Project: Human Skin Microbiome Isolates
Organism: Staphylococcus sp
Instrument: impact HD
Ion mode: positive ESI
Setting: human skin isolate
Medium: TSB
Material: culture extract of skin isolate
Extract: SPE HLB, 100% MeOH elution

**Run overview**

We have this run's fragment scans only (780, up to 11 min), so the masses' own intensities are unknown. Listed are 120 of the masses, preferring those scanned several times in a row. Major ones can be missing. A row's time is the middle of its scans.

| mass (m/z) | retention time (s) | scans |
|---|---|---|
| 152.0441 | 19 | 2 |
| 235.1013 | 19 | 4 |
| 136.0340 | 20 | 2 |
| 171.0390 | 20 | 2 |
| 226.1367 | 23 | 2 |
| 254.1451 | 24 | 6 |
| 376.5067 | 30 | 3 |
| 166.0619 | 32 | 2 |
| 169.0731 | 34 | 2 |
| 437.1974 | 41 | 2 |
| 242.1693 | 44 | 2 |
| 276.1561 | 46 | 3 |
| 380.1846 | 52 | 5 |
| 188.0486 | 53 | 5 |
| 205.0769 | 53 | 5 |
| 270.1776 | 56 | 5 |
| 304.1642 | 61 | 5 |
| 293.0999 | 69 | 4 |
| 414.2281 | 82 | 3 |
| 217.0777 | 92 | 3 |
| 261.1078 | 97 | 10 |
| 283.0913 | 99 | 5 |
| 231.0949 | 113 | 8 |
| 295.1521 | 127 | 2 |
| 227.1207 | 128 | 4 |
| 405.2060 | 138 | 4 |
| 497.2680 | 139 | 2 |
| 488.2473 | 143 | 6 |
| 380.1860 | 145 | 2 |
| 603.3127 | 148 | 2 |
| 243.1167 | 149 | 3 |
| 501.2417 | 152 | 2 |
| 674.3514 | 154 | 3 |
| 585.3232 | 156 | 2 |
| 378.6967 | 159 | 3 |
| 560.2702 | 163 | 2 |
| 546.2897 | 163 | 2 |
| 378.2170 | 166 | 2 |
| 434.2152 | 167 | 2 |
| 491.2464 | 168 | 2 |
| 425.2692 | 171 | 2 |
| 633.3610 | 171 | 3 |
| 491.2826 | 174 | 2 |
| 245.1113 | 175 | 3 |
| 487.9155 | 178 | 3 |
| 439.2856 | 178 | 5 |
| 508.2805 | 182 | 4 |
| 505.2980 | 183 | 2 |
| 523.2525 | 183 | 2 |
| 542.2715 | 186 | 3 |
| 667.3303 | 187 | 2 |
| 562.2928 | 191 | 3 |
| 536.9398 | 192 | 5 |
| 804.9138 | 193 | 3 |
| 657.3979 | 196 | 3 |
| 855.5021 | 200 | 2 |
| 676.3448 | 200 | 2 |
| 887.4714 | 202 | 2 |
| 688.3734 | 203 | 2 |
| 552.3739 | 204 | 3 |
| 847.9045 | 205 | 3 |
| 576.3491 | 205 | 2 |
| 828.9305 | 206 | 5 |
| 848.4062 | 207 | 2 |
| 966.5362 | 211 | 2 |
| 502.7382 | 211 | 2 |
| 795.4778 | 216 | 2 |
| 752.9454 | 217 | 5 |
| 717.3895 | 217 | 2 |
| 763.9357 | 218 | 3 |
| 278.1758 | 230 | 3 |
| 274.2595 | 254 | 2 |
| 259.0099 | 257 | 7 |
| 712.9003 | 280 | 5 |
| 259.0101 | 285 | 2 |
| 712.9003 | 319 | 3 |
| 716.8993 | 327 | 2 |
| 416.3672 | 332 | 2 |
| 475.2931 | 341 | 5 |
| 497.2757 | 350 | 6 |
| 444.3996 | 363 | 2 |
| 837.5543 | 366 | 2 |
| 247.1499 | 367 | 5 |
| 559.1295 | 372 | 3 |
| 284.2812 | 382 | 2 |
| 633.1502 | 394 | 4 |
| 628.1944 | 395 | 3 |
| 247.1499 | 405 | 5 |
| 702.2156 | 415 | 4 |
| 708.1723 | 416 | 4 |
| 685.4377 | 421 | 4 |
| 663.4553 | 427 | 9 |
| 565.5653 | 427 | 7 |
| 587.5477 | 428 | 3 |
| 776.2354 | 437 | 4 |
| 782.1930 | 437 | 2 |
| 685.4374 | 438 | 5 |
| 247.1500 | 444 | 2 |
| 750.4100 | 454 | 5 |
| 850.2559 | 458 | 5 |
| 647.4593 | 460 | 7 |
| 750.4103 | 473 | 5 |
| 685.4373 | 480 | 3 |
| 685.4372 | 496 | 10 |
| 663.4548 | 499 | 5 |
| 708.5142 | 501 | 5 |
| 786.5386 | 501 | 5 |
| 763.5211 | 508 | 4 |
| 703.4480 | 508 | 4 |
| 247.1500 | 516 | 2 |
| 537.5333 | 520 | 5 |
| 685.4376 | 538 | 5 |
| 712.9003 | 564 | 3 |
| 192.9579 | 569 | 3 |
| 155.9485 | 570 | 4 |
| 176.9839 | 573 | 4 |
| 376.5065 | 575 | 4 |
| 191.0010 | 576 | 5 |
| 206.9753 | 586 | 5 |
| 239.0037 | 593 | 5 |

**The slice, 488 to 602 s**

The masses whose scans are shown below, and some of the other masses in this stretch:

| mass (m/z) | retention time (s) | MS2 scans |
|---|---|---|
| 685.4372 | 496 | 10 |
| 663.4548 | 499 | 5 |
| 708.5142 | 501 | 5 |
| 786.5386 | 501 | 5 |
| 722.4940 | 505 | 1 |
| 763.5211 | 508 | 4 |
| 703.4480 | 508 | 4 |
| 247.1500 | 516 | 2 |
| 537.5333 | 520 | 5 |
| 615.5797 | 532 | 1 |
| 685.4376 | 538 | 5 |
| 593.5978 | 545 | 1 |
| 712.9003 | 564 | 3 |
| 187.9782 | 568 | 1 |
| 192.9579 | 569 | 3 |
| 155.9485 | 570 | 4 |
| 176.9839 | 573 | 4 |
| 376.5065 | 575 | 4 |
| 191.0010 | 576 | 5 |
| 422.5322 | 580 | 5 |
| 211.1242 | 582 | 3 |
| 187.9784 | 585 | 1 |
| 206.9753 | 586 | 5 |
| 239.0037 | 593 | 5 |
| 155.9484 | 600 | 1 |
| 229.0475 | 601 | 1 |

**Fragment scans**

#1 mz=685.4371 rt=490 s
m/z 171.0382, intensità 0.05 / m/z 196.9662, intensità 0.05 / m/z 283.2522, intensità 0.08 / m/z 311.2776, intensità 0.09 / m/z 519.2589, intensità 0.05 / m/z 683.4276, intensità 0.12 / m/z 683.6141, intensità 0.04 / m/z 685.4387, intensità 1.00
Ion formula C42H63NaO4P+; adduct and structure open. Another ion of the same compound would help confirm this.

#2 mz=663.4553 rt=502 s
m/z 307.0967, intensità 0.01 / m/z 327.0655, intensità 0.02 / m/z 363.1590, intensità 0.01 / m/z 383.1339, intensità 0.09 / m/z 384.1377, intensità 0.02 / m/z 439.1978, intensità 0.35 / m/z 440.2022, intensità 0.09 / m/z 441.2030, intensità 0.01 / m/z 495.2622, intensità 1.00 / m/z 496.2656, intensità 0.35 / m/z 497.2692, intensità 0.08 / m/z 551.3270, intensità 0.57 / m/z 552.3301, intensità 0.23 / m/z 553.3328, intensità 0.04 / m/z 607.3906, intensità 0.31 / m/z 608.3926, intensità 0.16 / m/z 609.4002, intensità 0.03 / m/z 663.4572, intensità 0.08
Ion formula C42H64O4P+; adduct and structure open. A better scan would help confirm this.

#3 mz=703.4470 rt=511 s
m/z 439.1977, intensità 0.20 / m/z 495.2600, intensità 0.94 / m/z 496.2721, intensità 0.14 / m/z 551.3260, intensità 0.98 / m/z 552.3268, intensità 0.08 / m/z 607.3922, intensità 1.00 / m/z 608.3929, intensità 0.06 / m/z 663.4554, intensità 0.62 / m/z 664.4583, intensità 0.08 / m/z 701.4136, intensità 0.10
Ion formula probably C42H65NaO5P+.

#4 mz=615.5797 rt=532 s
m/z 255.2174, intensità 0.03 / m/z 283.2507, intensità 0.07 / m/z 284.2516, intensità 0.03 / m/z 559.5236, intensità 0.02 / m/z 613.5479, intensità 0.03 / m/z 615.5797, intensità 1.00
Ion formula probably C38H76N2NaO2+. A better scan would help confirm this.

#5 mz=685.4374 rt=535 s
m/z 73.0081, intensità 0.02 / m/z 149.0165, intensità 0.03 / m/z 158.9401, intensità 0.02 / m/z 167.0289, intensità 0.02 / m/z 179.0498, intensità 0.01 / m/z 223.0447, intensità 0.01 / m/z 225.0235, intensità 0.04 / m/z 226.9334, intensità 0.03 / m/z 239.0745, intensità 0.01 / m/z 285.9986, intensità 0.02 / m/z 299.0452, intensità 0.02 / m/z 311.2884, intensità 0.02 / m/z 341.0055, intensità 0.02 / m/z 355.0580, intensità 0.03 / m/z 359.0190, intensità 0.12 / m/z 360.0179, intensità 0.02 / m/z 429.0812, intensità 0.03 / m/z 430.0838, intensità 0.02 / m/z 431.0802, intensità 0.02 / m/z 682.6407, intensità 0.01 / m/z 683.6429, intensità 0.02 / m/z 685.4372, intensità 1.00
Ion formula C42H63NaO4P+; adduct and structure open. Another ion of the same compound would help confirm this.

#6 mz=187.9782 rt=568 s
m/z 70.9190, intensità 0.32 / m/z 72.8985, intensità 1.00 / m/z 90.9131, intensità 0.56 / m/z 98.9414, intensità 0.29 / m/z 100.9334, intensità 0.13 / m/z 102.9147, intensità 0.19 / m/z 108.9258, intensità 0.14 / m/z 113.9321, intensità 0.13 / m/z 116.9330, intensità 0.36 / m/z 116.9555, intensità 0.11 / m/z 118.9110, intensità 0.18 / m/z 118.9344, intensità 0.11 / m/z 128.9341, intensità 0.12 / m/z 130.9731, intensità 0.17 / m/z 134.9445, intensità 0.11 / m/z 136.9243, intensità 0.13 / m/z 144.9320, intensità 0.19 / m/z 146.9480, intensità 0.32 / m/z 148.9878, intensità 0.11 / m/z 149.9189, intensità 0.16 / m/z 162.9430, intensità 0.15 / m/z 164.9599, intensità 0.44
Reads as inorganic or metal-containing ion.

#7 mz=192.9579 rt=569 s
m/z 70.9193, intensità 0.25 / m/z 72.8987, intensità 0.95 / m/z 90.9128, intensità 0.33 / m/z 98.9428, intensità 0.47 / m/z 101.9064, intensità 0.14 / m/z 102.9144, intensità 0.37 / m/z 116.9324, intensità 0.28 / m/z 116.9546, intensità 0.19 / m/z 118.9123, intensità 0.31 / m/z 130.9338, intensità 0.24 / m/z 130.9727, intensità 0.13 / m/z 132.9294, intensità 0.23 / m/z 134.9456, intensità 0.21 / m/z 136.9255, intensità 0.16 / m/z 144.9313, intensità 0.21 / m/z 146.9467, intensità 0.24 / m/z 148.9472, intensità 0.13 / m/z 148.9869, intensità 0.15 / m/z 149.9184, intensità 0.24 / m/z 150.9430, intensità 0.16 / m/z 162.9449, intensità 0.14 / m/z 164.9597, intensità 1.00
Reads as inorganic or metal-containing ion.

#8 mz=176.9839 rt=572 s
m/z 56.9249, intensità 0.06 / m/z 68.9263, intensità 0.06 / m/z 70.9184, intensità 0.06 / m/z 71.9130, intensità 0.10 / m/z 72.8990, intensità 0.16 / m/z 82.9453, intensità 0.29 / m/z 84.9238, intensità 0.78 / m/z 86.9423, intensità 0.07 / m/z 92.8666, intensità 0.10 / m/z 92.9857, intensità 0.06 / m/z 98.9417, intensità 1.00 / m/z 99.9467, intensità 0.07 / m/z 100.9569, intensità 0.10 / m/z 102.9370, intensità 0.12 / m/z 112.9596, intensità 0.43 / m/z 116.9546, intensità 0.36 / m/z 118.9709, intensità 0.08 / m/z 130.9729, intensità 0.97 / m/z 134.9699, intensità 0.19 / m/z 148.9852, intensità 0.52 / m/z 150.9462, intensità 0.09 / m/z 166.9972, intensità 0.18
Reads as inorganic or metal-containing ion.

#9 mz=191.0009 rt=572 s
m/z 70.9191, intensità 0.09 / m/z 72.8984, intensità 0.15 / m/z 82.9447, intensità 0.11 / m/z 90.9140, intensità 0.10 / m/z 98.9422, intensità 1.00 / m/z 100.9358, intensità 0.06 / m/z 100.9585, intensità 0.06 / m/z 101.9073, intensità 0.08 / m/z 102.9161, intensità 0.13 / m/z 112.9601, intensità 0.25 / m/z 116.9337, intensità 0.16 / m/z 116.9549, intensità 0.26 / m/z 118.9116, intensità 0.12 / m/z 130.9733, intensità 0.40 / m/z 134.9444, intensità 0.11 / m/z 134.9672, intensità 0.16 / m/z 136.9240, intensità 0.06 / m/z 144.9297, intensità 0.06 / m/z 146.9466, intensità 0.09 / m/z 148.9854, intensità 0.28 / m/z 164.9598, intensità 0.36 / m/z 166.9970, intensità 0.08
Reads as inorganic or metal-containing ion.

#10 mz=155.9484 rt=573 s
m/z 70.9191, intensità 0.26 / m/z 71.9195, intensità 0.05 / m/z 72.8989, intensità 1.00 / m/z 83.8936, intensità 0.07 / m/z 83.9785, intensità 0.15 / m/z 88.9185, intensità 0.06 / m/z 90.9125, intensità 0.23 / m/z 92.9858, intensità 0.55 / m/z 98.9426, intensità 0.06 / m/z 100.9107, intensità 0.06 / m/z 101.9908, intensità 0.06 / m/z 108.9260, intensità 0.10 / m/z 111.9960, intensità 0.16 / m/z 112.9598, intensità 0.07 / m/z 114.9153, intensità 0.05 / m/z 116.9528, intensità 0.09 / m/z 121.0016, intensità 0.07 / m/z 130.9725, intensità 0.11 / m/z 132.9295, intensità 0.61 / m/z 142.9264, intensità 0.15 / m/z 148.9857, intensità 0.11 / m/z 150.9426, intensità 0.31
Reads as inorganic or metal-containing ion.

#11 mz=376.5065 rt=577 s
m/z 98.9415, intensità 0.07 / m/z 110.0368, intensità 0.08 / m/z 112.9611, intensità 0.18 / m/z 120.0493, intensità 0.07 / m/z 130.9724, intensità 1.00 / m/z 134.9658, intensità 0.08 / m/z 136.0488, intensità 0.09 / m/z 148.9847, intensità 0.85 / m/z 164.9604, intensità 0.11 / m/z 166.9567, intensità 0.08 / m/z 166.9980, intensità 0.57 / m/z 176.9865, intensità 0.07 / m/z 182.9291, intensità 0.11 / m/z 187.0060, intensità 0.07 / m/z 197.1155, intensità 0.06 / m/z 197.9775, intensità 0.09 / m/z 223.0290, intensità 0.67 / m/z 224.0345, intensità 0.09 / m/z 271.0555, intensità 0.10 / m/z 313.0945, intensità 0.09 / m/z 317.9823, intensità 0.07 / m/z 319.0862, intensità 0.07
Reads as inorganic or metal-containing ion. A better scan would help confirm this.

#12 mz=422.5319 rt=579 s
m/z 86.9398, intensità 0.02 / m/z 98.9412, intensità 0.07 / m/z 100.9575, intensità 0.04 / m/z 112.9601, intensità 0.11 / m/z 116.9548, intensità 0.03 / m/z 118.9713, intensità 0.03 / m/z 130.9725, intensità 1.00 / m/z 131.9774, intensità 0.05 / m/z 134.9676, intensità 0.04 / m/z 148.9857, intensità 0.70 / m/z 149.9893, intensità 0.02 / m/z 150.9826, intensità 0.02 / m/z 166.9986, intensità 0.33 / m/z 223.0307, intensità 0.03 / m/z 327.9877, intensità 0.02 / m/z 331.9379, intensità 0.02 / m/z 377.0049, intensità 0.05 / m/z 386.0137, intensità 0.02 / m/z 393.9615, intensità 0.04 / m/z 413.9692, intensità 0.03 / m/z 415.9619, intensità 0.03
Reads as inorganic or metal-containing ion.

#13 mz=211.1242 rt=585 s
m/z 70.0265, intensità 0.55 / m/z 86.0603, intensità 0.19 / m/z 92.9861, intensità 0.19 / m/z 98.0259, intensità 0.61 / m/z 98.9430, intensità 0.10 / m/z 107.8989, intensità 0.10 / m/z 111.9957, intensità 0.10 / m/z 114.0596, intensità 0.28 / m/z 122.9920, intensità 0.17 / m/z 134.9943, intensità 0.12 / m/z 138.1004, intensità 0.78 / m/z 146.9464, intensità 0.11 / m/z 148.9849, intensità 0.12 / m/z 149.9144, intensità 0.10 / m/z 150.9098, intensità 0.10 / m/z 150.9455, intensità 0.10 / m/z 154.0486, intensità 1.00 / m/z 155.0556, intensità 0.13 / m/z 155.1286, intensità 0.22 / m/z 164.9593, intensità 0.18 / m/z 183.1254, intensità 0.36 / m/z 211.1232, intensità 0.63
Not annotated.

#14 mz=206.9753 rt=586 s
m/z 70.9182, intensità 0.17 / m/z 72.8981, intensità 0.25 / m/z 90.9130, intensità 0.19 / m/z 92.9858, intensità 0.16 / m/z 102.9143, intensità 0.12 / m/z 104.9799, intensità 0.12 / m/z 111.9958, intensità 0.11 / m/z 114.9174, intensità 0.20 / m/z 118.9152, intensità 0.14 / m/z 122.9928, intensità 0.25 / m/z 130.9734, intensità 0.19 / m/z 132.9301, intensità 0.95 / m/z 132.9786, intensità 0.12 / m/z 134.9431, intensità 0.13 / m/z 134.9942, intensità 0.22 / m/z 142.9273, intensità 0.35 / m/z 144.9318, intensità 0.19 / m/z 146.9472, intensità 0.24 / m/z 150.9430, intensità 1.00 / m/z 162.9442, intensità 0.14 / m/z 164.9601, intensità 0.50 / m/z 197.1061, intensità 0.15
Reads as inorganic or metal-containing ion.

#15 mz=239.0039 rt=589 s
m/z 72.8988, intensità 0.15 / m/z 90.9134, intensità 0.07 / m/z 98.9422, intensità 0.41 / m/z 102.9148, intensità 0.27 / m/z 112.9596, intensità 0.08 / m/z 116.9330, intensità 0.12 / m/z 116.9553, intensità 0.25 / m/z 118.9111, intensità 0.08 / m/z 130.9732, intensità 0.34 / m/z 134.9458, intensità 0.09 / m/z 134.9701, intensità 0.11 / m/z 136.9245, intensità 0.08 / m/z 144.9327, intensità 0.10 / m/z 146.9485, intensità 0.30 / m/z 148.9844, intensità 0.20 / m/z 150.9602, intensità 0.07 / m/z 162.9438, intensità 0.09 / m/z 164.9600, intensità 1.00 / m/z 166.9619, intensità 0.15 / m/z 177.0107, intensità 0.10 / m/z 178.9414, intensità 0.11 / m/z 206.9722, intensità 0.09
Reads as inorganic or metal-containing ion.

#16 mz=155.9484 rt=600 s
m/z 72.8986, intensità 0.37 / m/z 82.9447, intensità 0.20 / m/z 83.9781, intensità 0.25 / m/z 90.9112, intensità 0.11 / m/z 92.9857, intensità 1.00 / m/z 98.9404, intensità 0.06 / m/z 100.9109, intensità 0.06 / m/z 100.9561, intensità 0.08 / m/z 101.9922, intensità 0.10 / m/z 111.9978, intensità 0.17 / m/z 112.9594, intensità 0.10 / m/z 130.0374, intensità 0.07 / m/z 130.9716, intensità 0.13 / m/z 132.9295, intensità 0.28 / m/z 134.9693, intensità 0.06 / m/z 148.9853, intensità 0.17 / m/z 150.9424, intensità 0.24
Reads as inorganic or metal-containing ion.

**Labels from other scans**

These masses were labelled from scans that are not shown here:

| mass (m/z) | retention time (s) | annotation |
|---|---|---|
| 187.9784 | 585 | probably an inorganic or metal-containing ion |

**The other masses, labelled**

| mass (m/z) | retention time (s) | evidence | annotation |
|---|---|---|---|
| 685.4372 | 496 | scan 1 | probably C42H63NaO4P+ |
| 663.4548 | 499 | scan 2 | probably C42H64O4P+ |
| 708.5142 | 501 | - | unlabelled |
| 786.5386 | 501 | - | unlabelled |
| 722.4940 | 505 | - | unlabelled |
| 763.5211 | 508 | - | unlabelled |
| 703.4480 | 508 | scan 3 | tentatively C42H65NaO5P+ |
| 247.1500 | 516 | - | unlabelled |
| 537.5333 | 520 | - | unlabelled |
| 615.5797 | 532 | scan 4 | tentatively C38H76N2NaO2+ |
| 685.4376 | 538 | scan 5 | probably C42H63NaO4P+ |
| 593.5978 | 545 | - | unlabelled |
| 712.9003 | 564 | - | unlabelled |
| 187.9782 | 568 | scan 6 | probably an inorganic or metal-containing ion |
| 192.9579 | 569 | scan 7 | probably an inorganic or metal-containing ion |
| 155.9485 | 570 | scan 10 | probably an inorganic or metal-containing ion |
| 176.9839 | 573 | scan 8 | probably an inorganic or metal-containing ion |
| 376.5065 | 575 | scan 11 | probably an inorganic or metal-containing ion |
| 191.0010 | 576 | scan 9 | probably an inorganic or metal-containing ion |
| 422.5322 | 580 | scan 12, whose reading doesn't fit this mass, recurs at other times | unlabelled (perhaps background, or a peak's tail) |
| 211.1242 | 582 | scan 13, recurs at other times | unlabelled (perhaps background, or a peak's tail) |
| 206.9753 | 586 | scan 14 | probably an inorganic or metal-containing ion |
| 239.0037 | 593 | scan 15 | probably an inorganic or metal-containing ion |
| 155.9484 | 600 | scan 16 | probably an inorganic or metal-containing ion |
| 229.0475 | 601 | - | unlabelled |